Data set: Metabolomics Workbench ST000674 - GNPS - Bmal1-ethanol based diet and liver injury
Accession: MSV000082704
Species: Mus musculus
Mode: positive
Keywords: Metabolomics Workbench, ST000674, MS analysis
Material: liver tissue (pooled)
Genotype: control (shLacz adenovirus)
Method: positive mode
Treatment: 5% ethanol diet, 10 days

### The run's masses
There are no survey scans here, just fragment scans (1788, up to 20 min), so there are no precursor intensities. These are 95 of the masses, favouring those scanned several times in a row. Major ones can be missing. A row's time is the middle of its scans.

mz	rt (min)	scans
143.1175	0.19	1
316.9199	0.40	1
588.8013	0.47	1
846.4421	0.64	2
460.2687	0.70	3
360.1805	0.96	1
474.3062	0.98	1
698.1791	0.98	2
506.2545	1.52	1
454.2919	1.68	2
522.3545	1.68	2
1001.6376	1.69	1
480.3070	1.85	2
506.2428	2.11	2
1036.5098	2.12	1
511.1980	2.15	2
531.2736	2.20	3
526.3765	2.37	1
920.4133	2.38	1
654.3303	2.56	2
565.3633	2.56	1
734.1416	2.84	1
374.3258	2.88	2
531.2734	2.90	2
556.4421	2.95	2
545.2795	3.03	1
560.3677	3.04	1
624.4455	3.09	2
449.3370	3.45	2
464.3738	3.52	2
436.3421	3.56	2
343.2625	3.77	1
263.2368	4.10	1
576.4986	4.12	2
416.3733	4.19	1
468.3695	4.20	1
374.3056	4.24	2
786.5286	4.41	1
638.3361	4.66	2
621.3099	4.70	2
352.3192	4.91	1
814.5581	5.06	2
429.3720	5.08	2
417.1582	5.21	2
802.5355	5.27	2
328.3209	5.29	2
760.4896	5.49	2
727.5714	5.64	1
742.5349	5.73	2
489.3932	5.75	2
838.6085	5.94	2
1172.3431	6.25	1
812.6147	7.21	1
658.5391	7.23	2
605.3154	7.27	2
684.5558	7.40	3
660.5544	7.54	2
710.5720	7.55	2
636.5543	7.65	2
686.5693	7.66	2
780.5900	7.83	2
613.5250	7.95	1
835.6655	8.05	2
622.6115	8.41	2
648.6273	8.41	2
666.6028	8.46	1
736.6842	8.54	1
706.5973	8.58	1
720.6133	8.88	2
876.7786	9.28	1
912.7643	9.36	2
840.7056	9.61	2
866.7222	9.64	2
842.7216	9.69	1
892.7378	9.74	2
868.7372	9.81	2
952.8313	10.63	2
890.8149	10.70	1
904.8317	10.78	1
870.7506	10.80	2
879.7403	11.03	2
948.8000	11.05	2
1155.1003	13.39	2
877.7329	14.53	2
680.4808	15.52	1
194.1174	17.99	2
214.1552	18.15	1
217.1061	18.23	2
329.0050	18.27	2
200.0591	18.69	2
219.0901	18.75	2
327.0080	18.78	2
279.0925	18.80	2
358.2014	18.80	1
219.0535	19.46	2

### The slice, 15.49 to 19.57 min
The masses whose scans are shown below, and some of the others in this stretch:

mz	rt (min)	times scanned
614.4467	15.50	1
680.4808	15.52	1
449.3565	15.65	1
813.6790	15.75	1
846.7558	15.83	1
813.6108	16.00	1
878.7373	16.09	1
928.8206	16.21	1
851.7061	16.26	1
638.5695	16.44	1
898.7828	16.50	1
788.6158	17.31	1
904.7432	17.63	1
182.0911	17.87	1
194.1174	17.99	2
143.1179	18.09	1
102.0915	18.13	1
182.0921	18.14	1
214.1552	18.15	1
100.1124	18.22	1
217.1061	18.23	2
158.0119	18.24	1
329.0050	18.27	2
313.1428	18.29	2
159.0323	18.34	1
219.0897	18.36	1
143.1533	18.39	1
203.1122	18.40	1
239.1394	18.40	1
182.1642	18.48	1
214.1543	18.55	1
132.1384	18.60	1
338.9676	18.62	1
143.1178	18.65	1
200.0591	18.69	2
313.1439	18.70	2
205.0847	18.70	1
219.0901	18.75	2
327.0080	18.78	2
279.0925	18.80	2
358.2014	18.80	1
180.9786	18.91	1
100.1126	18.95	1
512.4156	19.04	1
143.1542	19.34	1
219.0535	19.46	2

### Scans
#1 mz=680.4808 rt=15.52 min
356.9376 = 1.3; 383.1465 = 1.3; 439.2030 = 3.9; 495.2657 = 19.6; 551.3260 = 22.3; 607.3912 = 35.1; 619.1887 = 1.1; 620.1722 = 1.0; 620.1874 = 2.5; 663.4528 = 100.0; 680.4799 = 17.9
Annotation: Likely Tris(2,4-di-tert-butylphenyl)phosphate, CC(C)(C)c1ccc(OP(=O)(Oc2ccc(C(C)(C)C)cc2C(C)(C)C)Oc2ccc(C(C)(C)C)cc2C(C)(C)C)c(C(C)(C)C)c1 or a close isomer (C42H63O4P, [M+NH4]+). Estimated probability 0.78. Likely class: Organic phosphoric acids and derivatives.
Fragment ions:
495.2657: C30H40O4P+
551.3260: C34H48O4P+
607.3912: C38H56O4P+ (C4H11N lost)
663.4528: C42H64O4P+ (NH3 lost)
680.4799: C42H67NO4P+ (precursor)
Candidates for C42H63O4P [M+NH4]+, with the chance of each:
36% Tris(2,4-di-tert-butylphenyl)phosphate, CC(C)(C)c1ccc(OP(=O)(Oc2ccc(C(C)(C)C)cc2C(C)(C)C)Oc2ccc(C(C)(C)C)cc2C(C)(C)C)c(C(C)(C)C)c1
4% tris(3,5-ditert-butylphenyl) phosphate, CC(C)(C)c1cc(OP(=O)(Oc2cc(C(C)(C)C)cc(C(C)(C)C)c2)Oc2cc(C(C)(C)C)cc(C(C)(C)C)c2)cc(C(C)(C)C)c1
60% none of these

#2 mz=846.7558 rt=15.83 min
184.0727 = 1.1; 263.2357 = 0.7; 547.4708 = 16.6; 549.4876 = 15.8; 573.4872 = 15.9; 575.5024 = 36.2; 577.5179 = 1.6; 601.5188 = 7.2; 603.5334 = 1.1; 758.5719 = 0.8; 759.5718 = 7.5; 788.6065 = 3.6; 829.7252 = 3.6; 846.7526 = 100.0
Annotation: [M+NH4]+ of TG 50:3, C53H96O6 (rule-based lipid annotation).
Fragment ions:
547.4708: C35H63O4+
549.4876: C35H65O4+
573.4872: C37H65O4+
575.5024: C37H67O4+
577.5179: C37H69O4+
601.5188: C39H69O4+
829.7252: C53H97O6+ (NH3 lost)
846.7526: C53H100NO6+ (precursor)

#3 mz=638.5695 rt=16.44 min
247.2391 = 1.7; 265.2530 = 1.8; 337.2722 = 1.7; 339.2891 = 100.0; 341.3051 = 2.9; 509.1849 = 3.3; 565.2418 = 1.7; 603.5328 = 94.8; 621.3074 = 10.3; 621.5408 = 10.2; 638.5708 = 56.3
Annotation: DG 18:1_18:1, C39H72O5, [M+NH4]+; diacylglycerol by its class-specific fragments. Double-bond positions are not determined.
Fragment ions:
339.2891: C21H39O3+
603.5328: C39H71O4+ (H2O + NH3 lost)
638.5708: C39H76NO5+ (precursor)

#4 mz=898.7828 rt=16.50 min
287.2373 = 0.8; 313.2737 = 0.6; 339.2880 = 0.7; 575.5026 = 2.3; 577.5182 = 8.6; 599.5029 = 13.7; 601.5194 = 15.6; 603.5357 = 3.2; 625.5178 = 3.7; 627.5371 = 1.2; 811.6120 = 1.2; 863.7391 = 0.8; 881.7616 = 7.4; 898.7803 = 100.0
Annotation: triacylglycerol; TG 54:5; C57H100O6; [M+NH4]+. Only the total of carbons and double bonds is known.
Fragment ions:
287.2373: C20H31O+
339.2880: C21H39O3+
575.5026: C37H67O4+
577.5182: C37H69O4+
599.5029: C39H67O4+
601.5194: C39H69O4+
603.5357: C39H71O4+
625.5178: C41H69O4+
627.5371: C41H71O4+
881.7616: C57H101O6+ (NH3 lost)
898.7803: C57H104NO6+ (precursor)

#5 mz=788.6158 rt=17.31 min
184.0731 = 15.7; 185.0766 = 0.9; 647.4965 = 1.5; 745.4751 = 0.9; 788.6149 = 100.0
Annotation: Ion C44H87NO8P+, likely [M+H]+ of C44H86NO8P; structure open. Estimated probability 0.93.
Fragment ions:
184.0731: C5H15NO4P+
788.6149: C44H87NO8P+ (precursor)

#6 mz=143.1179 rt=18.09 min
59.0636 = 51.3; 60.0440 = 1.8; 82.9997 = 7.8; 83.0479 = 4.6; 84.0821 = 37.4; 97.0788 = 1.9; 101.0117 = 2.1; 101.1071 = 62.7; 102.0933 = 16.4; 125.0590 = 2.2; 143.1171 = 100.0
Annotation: Ion formula probably C7H15N2O+. Another ion of the same compound would help confirm this.

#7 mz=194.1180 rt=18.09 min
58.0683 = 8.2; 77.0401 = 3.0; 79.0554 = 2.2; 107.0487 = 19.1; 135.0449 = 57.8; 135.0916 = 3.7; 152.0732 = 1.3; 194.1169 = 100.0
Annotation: [M]+ of C11H16NO2; best candidate, uncertain: (4-carboxyphenyl)methyl-trimethylazanium, C[N+](C)(C)Cc1ccc(C(=O)O)cc1. Estimated probability 0.56.
Fragment ions:
107.0487: C7H7O+ (C4H9NO lost)
135.0449: C8H7O2+ (C3H9N lost)
194.1169: C11H16NO2+ (precursor)
Candidates for C11H16NO2 [M]+, with the chance of each:
56% (4-carboxyphenyl)methyl-trimethylazanium, C[N+](C)(C)Cc1ccc(C(=O)O)cc1
6% (3-carboxyphenyl)methyl-trimethylazanium, C[N+](C)(C)Cc1cccc(C(=O)O)c1
38% none of these

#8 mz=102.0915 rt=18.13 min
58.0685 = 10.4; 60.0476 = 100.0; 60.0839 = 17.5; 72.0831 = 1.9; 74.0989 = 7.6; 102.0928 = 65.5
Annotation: Ion formula probably C5H12NO+.

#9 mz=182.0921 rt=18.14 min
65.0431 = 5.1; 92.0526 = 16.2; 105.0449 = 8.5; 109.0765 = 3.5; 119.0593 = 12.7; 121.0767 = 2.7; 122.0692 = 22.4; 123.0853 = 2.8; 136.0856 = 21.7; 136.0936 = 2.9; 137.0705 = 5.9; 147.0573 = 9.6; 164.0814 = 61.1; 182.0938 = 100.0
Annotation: Ion formula probably C8H12N3O2+. The call may need more than this one scan.

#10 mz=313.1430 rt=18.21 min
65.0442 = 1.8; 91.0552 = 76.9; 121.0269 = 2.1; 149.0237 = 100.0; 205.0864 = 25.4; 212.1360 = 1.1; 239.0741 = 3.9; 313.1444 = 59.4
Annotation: Likely Benzyl butyl phthalate, CCCCOC(=O)c1ccccc1C(=O)OCc1ccccc1 or a close isomer (C19H20O4, [M+H]+). Estimated probability 0.81. Likely class: Benzene and substituted derivatives.
Fragment ions:
91.0552: C7H7+
149.0237: C8H5O3+
205.0864: C12H13O3+
313.1444: C19H21O4+ (precursor)
Candidates for C19H20O4 [M+H]+, with the chance of each:
45% Benzyl butyl phthalate, CCCCOC(=O)c1ccccc1C(=O)OCc1ccccc1
55% none of these

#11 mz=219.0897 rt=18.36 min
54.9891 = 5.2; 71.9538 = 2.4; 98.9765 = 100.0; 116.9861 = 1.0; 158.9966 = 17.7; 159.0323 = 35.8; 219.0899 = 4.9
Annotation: Reads as metal adduct ion. Estimated probability 0.71.

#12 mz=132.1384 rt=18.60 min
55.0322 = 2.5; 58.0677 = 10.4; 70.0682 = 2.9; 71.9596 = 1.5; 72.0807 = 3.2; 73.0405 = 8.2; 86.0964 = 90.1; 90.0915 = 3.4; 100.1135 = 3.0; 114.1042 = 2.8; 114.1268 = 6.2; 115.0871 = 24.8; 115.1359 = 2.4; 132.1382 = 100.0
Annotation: Ion C7H18NO+, likely [M+H]+ of C7H17NO; structure open. Estimated probability 0.92. Likely class: Organonitrogen compounds.
Fragment ions:
86.0964: C5H12N+ (C2H6O lost)
114.1268: C7H16N+ (H2O lost)
132.1382: C7H18NO+ (precursor)

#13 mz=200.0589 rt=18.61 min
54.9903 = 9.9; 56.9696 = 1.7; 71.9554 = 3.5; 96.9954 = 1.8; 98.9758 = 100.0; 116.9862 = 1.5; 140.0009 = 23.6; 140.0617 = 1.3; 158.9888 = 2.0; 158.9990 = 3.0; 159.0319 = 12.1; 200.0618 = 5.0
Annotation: Probably not a sample metabolite as such: calcium adduct ion, CaC7H14NO3+. Estimated probability 0.58.

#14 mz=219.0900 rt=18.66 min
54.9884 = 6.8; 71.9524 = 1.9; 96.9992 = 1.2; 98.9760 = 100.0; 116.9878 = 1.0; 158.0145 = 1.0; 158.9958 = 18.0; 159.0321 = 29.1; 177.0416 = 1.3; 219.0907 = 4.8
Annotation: Reads as metal adduct ion. Estimated probability 0.71.

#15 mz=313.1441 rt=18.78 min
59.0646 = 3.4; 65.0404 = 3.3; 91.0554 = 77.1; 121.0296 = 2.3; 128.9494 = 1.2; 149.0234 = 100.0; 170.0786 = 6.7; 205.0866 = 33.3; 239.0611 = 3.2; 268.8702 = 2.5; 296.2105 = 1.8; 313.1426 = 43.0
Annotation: Likely Benzyl butyl phthalate, CCCCOC(=O)c1ccccc1C(=O)OCc1ccccc1 or a close isomer (C19H20O4, [M+H]+). Estimated probability 0.81.
Fragment ions:
91.0554: C7H7+
149.0234: C8H5O3+
205.0866: C12H13O3+
313.1426: C19H21O4+ (precursor)
Candidates for C19H20O4 [M+H]+, with the chance of each:
45% Benzyl butyl phthalate, CCCCOC(=O)c1ccccc1C(=O)OCc1ccccc1
55% none of these

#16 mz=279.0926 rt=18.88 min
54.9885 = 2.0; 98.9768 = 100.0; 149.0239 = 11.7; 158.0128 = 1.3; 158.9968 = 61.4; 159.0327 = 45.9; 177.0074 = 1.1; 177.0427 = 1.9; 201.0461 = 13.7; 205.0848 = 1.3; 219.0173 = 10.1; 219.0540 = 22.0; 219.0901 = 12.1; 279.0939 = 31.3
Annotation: Ion formula C18H16OP+; adduct and structure open. Much of the strong signal is not assigned to this ion.

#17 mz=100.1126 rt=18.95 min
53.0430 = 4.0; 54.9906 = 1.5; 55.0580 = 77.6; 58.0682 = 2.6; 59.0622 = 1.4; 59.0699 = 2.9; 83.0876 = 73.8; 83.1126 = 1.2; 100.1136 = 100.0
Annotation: Ion formula C6H14N+; adduct and structure open.

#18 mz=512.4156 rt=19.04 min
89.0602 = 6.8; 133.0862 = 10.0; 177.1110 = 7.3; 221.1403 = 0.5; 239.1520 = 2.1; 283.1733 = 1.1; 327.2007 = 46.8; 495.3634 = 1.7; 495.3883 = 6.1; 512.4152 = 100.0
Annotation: Ion C26H58NO8+, likely [M+NH4]+ of C26H54O8; structure open. Estimated probability 0.97.
Fragment ions:
89.0602: C4H9O2+
133.0862: C6H13O3+
327.2007: C14H31O8+
495.3883: C26H55O8+ (NH3 lost)
512.4152: C26H58NO8+ (precursor)
Candidates for C26H54O8 [M+NH4]+, with the chance of each:
14% Dodecylheptaglycol, CCCCCCCCCCCCOCCOCCOCCOCCOCCOCCOCCO
7% CCCCCCCCCCC(C)OCCOCCOCCOCCOCCOCCOCCO (in silico)
6% CCCCCCCC(CCCC)OCCOCCOCCOCCOCCOCCOCCO
73% none of these

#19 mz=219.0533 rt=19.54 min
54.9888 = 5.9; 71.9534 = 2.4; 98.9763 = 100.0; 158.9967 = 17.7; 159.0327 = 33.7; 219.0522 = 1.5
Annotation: Reads as metal adduct ion. Estimated probability 0.60.

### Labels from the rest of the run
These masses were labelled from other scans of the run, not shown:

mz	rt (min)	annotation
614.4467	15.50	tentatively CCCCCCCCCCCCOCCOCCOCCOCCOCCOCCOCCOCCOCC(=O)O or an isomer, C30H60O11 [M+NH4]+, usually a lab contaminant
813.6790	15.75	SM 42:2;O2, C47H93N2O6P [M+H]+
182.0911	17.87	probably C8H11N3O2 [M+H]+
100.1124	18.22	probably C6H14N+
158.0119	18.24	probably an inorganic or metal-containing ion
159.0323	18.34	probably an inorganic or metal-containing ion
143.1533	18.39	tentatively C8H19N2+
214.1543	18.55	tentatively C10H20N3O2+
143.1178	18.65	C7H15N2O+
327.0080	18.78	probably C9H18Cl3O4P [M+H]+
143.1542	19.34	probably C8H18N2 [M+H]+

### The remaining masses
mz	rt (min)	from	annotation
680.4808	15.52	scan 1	likely Tris(2,4-di-tert-butylphenyl)phosphate or an isomer, C42H63O4P [M+NH4]+, usually a lab contaminant
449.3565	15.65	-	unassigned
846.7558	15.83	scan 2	TG 50:3, C53H96O6 [M+NH4]+
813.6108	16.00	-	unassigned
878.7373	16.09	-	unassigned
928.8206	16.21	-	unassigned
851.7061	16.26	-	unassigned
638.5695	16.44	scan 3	DG 18:1_18:1, C39H72O5 [M+NH4]+
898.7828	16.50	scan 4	TG 54:5, C57H100O6 [M+NH4]+
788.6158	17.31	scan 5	probably C44H86NO8P [M+H]+
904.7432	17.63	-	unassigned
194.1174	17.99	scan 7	tentatively (4-carboxyphenyl)methyl-trimethylazanium, C11H16NO2 [M]+, usually a lab contaminant
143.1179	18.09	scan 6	tentatively C7H15N2O+
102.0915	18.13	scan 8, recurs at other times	tentatively C5H12NO+ (perhaps background, or a peak's tail)
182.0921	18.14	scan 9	tentatively C8H12N3O2+
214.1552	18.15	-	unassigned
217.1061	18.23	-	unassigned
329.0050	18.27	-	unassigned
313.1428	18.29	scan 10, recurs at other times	likely Benzyl butyl phthalate or an isomer, C19H20O4 [M+H]+, usually a lab contaminant (perhaps background, or a peak's tail)
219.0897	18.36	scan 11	probably a metal adduct ion
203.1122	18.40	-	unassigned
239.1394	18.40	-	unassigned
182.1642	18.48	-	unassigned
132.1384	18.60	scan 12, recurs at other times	probably C7H17NO [M+H]+ (perhaps background, or a peak's tail)
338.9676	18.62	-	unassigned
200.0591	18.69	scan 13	probably a calcium adduct ion
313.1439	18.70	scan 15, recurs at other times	likely Benzyl butyl phthalate or an isomer, C19H20O4 [M+H]+, usually a lab contaminant (perhaps background, or a peak's tail)
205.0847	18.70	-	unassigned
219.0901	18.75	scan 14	probably a metal adduct ion
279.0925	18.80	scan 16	probably C18H16OP+ (the spectrum may be mixed)
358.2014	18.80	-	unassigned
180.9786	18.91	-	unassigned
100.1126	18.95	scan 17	probably C6H14N+
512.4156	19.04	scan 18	probably C26H54O8 [M+NH4]+
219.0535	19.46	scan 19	probably a metal adduct ion